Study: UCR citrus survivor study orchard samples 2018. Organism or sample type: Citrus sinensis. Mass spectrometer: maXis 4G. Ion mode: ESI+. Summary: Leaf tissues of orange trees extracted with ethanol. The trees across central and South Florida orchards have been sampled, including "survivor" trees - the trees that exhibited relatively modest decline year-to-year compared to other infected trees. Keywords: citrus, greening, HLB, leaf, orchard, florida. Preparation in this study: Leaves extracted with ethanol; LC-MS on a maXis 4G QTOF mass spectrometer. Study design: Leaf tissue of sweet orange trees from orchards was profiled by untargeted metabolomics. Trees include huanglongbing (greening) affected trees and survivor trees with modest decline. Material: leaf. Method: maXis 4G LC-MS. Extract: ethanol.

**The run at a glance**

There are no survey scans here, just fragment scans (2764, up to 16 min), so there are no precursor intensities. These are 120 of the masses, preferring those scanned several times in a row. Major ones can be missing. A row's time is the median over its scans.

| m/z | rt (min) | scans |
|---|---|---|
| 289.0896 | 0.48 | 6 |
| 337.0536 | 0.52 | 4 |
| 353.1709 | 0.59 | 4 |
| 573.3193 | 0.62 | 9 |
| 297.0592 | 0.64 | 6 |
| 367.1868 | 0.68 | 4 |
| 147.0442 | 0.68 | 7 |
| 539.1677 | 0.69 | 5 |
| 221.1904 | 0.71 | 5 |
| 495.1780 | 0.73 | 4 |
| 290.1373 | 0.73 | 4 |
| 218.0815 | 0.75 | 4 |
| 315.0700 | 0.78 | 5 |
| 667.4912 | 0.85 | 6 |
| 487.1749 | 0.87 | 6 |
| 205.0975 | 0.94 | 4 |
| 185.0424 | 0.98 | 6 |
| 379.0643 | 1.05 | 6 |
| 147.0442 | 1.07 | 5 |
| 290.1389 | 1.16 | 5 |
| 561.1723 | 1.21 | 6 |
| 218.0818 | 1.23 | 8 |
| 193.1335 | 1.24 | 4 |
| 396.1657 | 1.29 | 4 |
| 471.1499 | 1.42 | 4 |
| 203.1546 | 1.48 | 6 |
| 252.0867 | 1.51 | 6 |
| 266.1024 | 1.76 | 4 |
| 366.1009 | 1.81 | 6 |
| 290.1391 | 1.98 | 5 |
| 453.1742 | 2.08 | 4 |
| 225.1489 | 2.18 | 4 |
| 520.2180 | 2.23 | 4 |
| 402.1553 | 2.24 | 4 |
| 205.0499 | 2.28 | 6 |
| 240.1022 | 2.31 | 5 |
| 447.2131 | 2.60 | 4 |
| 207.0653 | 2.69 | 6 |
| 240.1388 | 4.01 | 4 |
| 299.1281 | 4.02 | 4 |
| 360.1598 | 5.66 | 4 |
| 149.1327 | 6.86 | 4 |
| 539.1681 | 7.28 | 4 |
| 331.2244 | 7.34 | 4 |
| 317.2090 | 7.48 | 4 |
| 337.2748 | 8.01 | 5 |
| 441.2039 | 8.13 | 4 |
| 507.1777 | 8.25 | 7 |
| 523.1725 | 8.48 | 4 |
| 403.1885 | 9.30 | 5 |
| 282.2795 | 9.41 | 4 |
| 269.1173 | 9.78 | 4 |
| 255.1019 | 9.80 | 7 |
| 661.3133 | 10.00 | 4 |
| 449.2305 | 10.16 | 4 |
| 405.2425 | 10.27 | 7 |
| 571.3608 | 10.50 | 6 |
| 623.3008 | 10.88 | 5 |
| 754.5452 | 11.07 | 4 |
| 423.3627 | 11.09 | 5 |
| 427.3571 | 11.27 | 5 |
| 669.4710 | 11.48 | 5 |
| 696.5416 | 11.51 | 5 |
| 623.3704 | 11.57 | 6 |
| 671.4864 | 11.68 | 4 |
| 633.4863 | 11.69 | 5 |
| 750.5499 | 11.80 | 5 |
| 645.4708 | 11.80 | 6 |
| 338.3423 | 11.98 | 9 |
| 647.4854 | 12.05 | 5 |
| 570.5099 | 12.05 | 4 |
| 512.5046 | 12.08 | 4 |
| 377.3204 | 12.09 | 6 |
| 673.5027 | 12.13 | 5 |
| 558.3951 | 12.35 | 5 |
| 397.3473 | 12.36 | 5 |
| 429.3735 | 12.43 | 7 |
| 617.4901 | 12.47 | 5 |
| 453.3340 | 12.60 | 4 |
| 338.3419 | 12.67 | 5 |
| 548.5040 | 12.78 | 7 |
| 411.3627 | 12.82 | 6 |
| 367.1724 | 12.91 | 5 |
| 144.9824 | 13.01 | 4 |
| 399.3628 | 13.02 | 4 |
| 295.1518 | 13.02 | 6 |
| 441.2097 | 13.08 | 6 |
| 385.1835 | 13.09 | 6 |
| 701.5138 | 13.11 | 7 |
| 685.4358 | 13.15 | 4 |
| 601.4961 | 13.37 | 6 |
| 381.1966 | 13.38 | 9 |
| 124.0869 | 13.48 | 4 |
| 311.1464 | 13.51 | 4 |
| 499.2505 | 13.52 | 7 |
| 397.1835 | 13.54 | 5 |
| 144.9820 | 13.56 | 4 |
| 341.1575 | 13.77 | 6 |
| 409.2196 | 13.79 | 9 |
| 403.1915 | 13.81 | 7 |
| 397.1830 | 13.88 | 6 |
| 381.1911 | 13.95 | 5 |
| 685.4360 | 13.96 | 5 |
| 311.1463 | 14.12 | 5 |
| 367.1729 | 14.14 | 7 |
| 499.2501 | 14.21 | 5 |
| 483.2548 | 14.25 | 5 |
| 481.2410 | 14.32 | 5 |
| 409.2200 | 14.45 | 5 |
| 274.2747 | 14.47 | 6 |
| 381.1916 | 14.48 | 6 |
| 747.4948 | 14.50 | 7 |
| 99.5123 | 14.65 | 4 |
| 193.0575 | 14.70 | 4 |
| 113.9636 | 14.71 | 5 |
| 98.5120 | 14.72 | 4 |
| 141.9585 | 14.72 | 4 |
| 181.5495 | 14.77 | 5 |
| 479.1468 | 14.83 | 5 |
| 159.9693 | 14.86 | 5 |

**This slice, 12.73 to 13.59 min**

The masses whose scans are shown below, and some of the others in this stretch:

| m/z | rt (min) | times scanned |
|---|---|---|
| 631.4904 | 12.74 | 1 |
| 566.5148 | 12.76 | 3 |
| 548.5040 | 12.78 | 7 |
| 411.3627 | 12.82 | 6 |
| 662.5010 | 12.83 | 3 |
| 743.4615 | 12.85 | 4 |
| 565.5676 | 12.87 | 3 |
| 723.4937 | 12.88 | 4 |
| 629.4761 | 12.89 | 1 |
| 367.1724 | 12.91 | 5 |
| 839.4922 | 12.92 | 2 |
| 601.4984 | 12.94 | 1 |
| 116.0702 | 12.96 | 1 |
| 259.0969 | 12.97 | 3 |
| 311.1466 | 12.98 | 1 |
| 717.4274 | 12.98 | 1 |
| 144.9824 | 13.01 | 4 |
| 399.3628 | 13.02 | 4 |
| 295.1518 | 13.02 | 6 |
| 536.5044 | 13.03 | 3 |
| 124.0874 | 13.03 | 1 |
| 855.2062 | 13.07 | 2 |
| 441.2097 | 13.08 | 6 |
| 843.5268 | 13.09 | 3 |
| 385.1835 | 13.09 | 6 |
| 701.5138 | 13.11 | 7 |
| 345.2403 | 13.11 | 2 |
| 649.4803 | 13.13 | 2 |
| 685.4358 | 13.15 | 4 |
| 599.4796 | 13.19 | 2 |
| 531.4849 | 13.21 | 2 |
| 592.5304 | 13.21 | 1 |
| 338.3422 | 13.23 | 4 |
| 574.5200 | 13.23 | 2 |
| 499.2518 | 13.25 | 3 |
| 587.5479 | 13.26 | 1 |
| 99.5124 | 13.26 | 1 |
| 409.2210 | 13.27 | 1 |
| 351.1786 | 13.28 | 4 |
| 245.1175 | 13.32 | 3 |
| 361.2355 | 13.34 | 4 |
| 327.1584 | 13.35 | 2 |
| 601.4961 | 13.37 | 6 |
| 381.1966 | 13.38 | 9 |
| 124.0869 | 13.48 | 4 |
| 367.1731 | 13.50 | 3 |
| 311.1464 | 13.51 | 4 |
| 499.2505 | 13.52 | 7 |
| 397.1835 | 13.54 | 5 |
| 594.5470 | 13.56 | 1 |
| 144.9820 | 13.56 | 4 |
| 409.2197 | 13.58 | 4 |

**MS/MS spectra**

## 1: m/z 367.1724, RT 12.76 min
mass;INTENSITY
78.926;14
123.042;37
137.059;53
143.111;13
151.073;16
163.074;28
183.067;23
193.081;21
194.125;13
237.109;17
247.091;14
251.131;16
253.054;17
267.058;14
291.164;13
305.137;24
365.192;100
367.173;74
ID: Best ion formula, uncertain: C17H28NaO7+. This spectrum alone may not be enough to confirm it.

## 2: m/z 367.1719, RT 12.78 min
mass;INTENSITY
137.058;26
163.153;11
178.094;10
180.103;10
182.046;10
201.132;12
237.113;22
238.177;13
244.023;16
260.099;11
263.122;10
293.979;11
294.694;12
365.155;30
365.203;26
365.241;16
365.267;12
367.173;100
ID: Best ion formula, uncertain: C17H28NaO7+. This spectrum alone may not be enough to confirm it.

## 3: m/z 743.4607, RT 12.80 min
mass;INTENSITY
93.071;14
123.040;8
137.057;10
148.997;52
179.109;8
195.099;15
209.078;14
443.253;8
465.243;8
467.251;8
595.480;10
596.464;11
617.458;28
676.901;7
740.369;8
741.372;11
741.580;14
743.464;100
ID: Best ion formula, uncertain: C41H69NaO8P+. This scan alone may not settle the call.

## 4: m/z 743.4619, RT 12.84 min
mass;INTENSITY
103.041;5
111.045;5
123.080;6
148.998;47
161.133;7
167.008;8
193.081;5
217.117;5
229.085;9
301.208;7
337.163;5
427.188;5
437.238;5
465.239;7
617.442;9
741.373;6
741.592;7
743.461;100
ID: Best ion formula, uncertain: C41H69NaO8P+. This scan alone may not settle the call.
Ranked candidates for C41H69O8P [M+Na]+:
  CCC=CCC=CCC=CCC=CCCC(=O)OC(COC(=O)CCCCCCCCCC=CCC=CCCCCC)COP(=O)(O)OCC: 9%
  CCC=CCC=CCC=CCC=CCCCCCCC(=O)OC(COC(=O)CCCCCCCC=CCC=CCCC)COP(=O)(O)OCC: 8%
  CCC=CCC=CCC=CCC=CCC=CCCCC(=O)OC(COC(=O)CCCCCCCC=CCCCCCC)COP(=O)(O)OCC: 7%
  CCC=CCC=CCC=CCC=CCC=CCCCCCC(=O)OC(COC(=O)CCCCCCCC=CCCCC)COP(=O)(O)OCC: 7%
  CCC=CCC=CCC=CCC=CCCCCC(=O)OC(COC(=O)CCCCCCCC=CCC=CCCCCC)COP(=O)(O)OCC: 7%
  other: 62%
Annotated peaks:
  m/z 123.080 C8H11O+
  m/z 148.998 C2H7NaO4P+
  m/z 167.008 C2H9NaO5P+
  m/z 229.085 C14H13O3+
  m/z 427.188 C21H32O7P+
  m/z 743.461 C41H69NaO8P+ (precursor)

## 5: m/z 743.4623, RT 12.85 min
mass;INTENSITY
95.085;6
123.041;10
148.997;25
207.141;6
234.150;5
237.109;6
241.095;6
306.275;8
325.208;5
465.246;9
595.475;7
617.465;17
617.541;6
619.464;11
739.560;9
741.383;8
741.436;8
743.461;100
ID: Best ion formula, uncertain: C41H69NaO8P+.

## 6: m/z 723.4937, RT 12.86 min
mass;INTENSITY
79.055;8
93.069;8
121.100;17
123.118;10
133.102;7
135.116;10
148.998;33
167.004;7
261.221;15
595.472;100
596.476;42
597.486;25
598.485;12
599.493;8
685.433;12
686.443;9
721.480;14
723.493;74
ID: Best ion formula, uncertain: C39H73NaO8P+.
Ranked candidates for C39H73O8P [M+Na]+:
  1-palmitoyl-2-linoleoyl-glycero-3-phosphoethanol, CCCCCC=CCC=CCCCCCCCC(=O)OC(COC(=O)CCCCCCCCCCCCCCC)COP(=O)(O)OCC: 27%
  CCCCCC=CCC=CCCCCCCCC(=O)OCC(COP(=O)(O)OCC)OC(=O)CCCCCCCCCCCCCCC: 8%
  CCCCCC=CCC=CCCCCCCCC(=O)OC(COC(=O)C(C)CCCCCCCCCCCCC)COP(=O)(O)OCC: 4%
  CCCCCC=CCC=CCCCCCCCCCC(=O)OC(COC(=O)CCCCCCCCCCCCC)COP(=O)(O)OCC: 3%
  other: 58%
Annotated peaks:
  m/z 79.055 C6H7+
  m/z 93.069 C7H9+
  m/z 135.116 C10H15+
  m/z 148.998 C2H7NaO4P+
  m/z 261.221 C18H29O+
  m/z 595.472 C32H68O7P+
  m/z 723.493 C39H73NaO8P+ (precursor)

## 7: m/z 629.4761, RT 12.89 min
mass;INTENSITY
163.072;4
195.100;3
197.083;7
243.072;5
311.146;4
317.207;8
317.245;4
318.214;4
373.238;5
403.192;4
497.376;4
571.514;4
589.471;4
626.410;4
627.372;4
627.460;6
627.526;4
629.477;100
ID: Best ion formula, uncertain: C37H66NaO6+. This scan alone may not settle the call.

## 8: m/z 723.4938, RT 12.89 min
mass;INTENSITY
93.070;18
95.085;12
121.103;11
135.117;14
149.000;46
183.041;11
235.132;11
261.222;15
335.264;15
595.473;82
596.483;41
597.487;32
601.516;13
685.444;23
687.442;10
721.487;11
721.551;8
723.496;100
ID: Best ion formula, uncertain: C39H73NaO8P+. This scan alone may not settle the call.

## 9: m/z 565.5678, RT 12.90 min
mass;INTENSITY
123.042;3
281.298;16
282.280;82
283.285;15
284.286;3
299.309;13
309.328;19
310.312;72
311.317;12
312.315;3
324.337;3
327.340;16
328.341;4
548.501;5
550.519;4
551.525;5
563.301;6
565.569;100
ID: The ion is C36H73N2O2+. This scan alone may not settle the call.

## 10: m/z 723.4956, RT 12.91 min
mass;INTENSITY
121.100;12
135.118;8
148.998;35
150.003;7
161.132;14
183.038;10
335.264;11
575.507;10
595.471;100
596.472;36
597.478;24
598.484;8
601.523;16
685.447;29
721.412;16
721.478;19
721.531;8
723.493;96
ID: Best ion formula, uncertain: C39H73NaO8P+. This scan alone may not settle the call.
Ranked candidates for C39H73O8P [M+Na]+:
  1-palmitoyl-2-linoleoyl-glycero-3-phosphoethanol, CCCCCC=CCC=CCCCCCCCC(=O)OC(COC(=O)CCCCCCCCCCCCCCC)COP(=O)(O)OCC: 5%
  CCCCCC=CCC=CCCCCCCCCCC(=O)OC(COC(=O)CCCCCCCCCCCCC)COP(=O)(O)OCC: 4%
  CCCCCC=CCC=CCCCCCCCCCCCC(=O)OC(COC(=O)CCCCCCCCCCC)COP(=O)(O)OCC: 3%
  CCCCCCC=CCC=CCCCCCCCC(=O)OC(COC(=O)CCCCCCCCCCCCCC)COP(=O)(O)OCC: 3%
  CCCCCCC=CCC=CCCCCCCCCCC(=O)OC(COC(=O)CCCCCCCCCCCC)COP(=O)(O)OCC: 3%
  other: 82%
Annotated peaks:
  m/z 121.100 C9H13+
  m/z 148.998 C2H7NaO4P+
  m/z 161.132 C12H17+
  m/z 723.493 C39H73NaO8P+ (precursor)

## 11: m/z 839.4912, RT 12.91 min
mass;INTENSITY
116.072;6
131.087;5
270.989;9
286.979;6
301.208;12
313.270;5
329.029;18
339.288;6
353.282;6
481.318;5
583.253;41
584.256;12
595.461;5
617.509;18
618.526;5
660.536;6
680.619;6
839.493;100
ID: Best ion formula, uncertain: C46H72NaO12+.

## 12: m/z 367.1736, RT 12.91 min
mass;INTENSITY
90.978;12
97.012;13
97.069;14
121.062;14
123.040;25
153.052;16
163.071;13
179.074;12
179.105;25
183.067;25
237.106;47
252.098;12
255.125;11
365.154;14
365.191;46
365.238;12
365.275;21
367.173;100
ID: Best ion formula, uncertain: C17H28NaO7+. This spectrum alone may not be enough to confirm it. Some main peaks are unassigned, so the spectrum may be mixed.

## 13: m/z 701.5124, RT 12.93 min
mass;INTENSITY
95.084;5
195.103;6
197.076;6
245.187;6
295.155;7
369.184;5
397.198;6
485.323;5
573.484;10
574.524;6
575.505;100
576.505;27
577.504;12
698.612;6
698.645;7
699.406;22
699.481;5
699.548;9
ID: Likely formula C39H73O8P ([M+H]+, ion C39H74O8P+).
Ranked candidates for C39H73O8P [M+H]+:
  1-palmitoyl-2-linoleoyl-glycero-3-phosphoethanol, CCCCCC=CCC=CCCCCCCCC(=O)OC(COC(=O)CCCCCCCCCCCCCCC)COP(=O)(O)OCC: 20%
  CCCC=CCCCCCCCC(=O)OCC(COP(=O)(O)OCC)OC(=O)CCCCCCCCCC=CCCCCCCCCC: 6%
  CCCCC=CCCCCCCCC(=O)OCC(COP(=O)(O)OCC)OC(=O)CCCCCCCCCC=CCCCCCCCC: 4%
  CCCCCCCC=CCCCCCCCC(=O)OCC(COP(=O)(O)OCC)OC(=O)CCCCCCCC=CCCCCCCC: 4%
  CCCCC=CCC=CCCCCCCCC(=O)OC(COC(=O)CCCCCCCCCCCCCCCC)COP(=O)(O)OCC: 3%
  other: 63%
Annotated peaks:
  m/z 295.155 C16H23O5+
  m/z 397.198 C17H34O8P+
  m/z 485.323 C23H50O8P+
  m/z 575.505 C37H67O4+

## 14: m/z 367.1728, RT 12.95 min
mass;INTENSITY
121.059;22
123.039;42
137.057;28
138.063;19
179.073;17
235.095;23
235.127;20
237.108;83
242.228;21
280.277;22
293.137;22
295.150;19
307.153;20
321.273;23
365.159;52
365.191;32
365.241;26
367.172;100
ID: Best ion formula, uncertain: C17H28NaO7+. This spectrum alone may not be enough to confirm it.

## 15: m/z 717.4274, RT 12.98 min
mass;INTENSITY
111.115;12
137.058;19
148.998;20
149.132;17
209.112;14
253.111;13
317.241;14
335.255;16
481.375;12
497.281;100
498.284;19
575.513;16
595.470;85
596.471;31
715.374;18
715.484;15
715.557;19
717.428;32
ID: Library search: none. No formula scored well. Small ions: 149.132 C11H17+.

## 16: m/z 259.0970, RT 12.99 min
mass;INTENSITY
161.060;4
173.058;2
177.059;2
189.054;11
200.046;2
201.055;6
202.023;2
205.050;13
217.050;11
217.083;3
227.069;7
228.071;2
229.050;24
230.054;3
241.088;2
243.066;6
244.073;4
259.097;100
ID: Likely formula C15H14O4 ([M+H]+, ion C15H15O4+). Likely class: Coumarins and derivatives.
Ranked candidates for C15H14O4 [M+H]+:
  Xanthoxyletin, COc1c2c(cc3oc(=O)ccc13)OC(C)(C)C=C2: 24%
  5-Methoxyseselin, COc1cc2c(c3oc(=O)ccc13)C=CC(C)(C)O2: 7%
  other: 69%
Annotated peaks:
  m/z 161.060 C10H9O2+
  m/z 189.054 C11H9O3+
  m/z 201.055 C12H9O3+
  m/z 205.050 C11H9O4+
  m/z 217.050 C12H9O4+
  m/z 229.050 C13H9O4+
  m/z 243.066 C14H11O4+
  m/z 244.073 C14H12O4+•
  m/z 259.097 C15H15O4+ (precursor)

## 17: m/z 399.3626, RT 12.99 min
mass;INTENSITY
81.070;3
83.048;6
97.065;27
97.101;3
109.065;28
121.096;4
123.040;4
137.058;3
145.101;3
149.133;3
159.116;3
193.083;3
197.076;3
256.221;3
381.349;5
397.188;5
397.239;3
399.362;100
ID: The ion is C28H47O+.
Ranked candidates for C28H46O [M+H]+:
  CCC(C)CCCC(C)C1CCC2C3CCC4=CC(=O)CCC4(C)C3CCC12C: 19%
  campest-4-en-3-one, CC(C)C(C)CCC(C)C1CCC2C3CCC4=CC(=O)CCC4(C)C3CCC12C: 10%
  CC(C)CCCC(C)C1CCC2C3C(C)CC4=CC(=O)CCC4(C)C3CCC12C: 5%
  CCC(CCCC(C)C)C1CCC2C3CCC4=CC(=O)CCC4(C)C3CCC12C: 4%
  CCC(CCCC1CCC2C3CCC4=CC(=O)CCC4(C)C3CCC12C)C(C)C: 3%
  other: 59%
Annotated peaks:
  m/z 81.070 C6H9+
  m/z 83.048 C5H7O+
  m/z 97.065 C6H9O+
  m/z 97.101 C7H13+
  m/z 109.065 C7H9O+
  m/z 145.101 C11H13+
  m/z 149.133 C11H17+
  m/z 159.116 C12H15+
  m/z 399.362 C28H47O+ (precursor)

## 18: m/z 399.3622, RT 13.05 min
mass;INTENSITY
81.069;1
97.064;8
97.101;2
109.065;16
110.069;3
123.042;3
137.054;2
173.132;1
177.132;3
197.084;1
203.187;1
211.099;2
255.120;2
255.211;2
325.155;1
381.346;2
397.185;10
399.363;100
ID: Likely formula C28H46O ([M+H]+, ion C28H47O+). Likely class: Steroids and steroid derivatives.
Ranked candidates for C28H46O [M+H]+:
  CCC(C)CCCC(C)C1CCC2C3CCC4=CC(=O)CCC4(C)C3CCC12C: 20%
  campest-4-en-3-one, CC(C)C(C)CCC(C)C1CCC2C3CCC4=CC(=O)CCC4(C)C3CCC12C: 11%
  CC(C)CCCC(C)C1CCC2C3C(C)CC4=CC(=O)CCC4(C)C3CCC12C: 4%
  CCC(CCCC(C)C)C1CCC2C3CCC4=CC(=O)CCC4(C)C3CCC12C: 4%
  other: 61%
Annotated peaks:
  m/z 81.069 C6H9+
  m/z 97.064 C6H9O+
  m/z 97.101 C7H13+
  m/z 109.065 C7H9O+
  m/z 173.132 C13H17+
  m/z 255.211 C19H27+
  m/z 399.363 C28H47O+ (precursor)

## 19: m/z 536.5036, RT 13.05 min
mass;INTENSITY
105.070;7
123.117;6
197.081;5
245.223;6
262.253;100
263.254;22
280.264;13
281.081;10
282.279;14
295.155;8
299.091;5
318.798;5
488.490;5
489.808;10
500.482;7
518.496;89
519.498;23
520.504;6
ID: The ion is C34H66NO3+. This scan alone may not settle the call.

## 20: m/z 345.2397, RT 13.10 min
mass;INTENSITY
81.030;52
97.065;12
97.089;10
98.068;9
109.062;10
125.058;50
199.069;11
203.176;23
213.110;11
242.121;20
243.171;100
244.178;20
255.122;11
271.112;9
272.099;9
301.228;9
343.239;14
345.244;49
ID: Best ion formula, uncertain: C20H34NaO3+.
Annotated peaks:
  m/z 81.030 C3H6NaO+
  m/z 97.065 C6H9O+
  m/z 109.062 C5H10NaO+
  m/z 125.058 C5H10NaO2+
  m/z 243.171 C15H24NaO+

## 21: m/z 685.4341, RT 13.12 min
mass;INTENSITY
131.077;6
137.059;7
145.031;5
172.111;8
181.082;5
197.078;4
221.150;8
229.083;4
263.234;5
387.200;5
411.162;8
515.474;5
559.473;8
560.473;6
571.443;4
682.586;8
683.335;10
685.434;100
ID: Best ion formula, uncertain: C42H63NaO4P+. This ion alone may not settle the call.

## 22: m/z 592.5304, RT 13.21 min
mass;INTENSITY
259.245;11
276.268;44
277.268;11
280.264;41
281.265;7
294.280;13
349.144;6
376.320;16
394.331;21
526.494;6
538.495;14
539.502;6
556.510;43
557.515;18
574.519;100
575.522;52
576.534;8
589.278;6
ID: Tentatively the lipid Cer 37:3;O3 (C37H69NO4, [M+H]+).
Annotated peaks:
  m/z 276.268 C19H34N+
  m/z 280.264 C18H34NO+
  m/z 294.280 C19H36NO+
  m/z 376.320 C24H42NO2+
  m/z 394.331 C24H44NO3+
  m/z 556.510 C37H66NO2+
  m/z 574.519 C37H68NO3+

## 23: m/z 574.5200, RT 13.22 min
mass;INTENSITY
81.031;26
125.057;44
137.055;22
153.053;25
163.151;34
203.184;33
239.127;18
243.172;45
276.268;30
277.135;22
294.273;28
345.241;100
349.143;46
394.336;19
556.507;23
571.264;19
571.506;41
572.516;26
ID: Best ion formula, uncertain: C37H68NO3+. This ion alone may not settle the call. Some main peaks are unassigned, so the spectrum may be mixed.

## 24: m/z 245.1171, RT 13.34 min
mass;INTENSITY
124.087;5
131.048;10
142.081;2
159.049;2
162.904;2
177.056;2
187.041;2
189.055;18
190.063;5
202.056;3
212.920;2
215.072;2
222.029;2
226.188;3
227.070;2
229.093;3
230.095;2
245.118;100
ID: Tentatively Osthole, COc1ccc2ccc(=O)oc2c1CC=C(C)C or a related isomer (C15H16O3, [M+H]+).
Ranked candidates for C15H16O3 [M+H]+:
  Osthole, COc1ccc2ccc(=O)oc2c1CC=C(C)C: 34%
  7-methoxy-8-pent-2-enylchromen-2-one, CCC=CCc1c(OC)ccc2ccc(=O)oc12: 6%
  7-methoxy-8-(3-methylbut-3-enyl)chromen-2-one, C=C(C)CCc1c(OC)ccc2ccc(=O)oc12: 4%
  other: 56%
Annotated peaks:
  m/z 131.048 C9H7O+
  m/z 189.055 C11H9O3+
  m/z 190.063 C11H10O3+•
  m/z 245.118 C15H17O3+ (precursor)

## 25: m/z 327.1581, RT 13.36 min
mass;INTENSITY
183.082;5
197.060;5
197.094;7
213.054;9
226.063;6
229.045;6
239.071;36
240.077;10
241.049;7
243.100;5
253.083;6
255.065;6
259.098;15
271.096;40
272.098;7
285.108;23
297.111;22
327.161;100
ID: Likely formula C20H22O4 ([M+H]+, ion C20H23O4+).
Ranked candidates for C20H22O4 [M+H]+:
  Dentatin, C=CC(C)(C)c1c2c(c(OC)c3ccc(=O)oc13)C=CC(C)(C)O2: 29%
  C=CC(C)(C)c1c(OC)c2c(c3ccc(=O)oc13)OC(C)(C)C=C2: 17%
  other: 54%
Annotated peaks:
  m/z 197.060 C13H9O2+
  m/z 213.054 C13H9O3+
  m/z 226.063 C14H10O3+•
  m/z 239.071 C15H11O3+
  m/z 241.049 C14H9O4+
  m/z 243.100 C15H15O3+
  m/z 255.065 C15H11O4+
  m/z 271.096 C16H15O4+
  m/z 297.111 C18H17O4+

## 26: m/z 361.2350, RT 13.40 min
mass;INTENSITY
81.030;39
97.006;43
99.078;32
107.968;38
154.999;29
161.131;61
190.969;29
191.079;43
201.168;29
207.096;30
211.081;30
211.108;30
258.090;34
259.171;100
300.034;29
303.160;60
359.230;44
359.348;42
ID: Best ion formula, uncertain: C20H34NaO4+. This scan alone may not settle the call.

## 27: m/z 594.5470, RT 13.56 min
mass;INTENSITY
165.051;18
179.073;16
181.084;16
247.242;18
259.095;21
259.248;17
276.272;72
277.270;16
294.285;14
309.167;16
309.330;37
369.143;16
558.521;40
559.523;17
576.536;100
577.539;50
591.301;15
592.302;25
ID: Likely formula C37H71NO4 ([M+H]+, ion C37H72NO4+).

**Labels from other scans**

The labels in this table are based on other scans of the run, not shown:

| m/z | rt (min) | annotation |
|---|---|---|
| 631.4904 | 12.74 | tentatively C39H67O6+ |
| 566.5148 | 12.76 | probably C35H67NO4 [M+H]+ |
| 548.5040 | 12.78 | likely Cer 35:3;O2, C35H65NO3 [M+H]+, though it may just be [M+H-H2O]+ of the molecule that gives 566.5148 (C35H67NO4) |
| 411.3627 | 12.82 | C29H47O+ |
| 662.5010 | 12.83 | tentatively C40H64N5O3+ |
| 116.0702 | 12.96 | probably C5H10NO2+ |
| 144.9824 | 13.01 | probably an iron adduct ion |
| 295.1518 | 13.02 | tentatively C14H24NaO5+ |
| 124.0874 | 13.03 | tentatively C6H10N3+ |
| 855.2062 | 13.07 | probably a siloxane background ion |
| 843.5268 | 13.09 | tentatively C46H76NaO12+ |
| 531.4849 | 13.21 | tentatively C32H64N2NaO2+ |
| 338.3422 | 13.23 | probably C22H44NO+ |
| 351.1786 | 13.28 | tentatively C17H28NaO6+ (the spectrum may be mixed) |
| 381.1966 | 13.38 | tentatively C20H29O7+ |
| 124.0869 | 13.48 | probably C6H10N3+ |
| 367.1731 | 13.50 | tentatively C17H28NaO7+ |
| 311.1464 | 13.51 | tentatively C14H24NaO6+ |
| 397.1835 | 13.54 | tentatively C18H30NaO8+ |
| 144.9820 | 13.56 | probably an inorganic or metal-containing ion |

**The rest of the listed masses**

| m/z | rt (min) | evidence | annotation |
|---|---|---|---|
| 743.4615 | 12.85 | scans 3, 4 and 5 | tentatively C41H69NaO8P+ |
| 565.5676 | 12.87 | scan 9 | probably C36H73N2O2+ |
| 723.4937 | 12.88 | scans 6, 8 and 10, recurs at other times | tentatively C39H73NaO8P+ (perhaps background, or a peak's tail) |
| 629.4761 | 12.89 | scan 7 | tentatively C37H66NaO6+ |
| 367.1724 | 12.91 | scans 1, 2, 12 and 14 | tentatively C17H28NaO7+ |
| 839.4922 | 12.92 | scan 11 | tentatively C46H72NaO12+ |
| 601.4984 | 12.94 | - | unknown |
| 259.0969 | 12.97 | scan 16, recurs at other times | probably C15H14O4 [M+H]+ (perhaps background, or a peak's tail) |
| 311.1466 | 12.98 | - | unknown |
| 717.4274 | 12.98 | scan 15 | unknown |
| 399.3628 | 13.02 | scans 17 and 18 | probably C28H46O [M+H]+ |
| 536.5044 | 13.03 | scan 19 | probably C34H66NO3+ |
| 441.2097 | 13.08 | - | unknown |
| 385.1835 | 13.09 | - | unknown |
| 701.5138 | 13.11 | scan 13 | probably C39H73O8P [M+H]+ |
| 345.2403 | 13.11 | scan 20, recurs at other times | tentatively C20H34NaO3+ (perhaps background, or a peak's tail) |
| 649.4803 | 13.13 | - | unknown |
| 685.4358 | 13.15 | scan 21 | tentatively C42H63NaO4P+ |
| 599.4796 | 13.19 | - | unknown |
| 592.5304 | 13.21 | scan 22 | tentatively Cer 37:3;O3, C37H69NO4 [M+H]+ |
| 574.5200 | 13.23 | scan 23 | tentatively C37H68NO3+ (the spectrum may be mixed) |
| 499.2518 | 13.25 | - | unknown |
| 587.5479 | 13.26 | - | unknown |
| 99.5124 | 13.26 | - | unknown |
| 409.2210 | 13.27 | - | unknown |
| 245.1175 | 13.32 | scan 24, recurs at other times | tentatively Osthole or an isomer, C15H16O3 [M+H]+ (perhaps background, or a peak's tail) |
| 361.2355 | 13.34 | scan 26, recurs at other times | tentatively C20H34NaO4+ (perhaps background, or a peak's tail) |
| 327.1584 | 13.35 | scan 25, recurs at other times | probably C20H22O4 [M+H]+ (perhaps background, or a peak's tail) |
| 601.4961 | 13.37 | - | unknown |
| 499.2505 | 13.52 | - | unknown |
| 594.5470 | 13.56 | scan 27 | probably C37H71NO4 [M+H]+ |
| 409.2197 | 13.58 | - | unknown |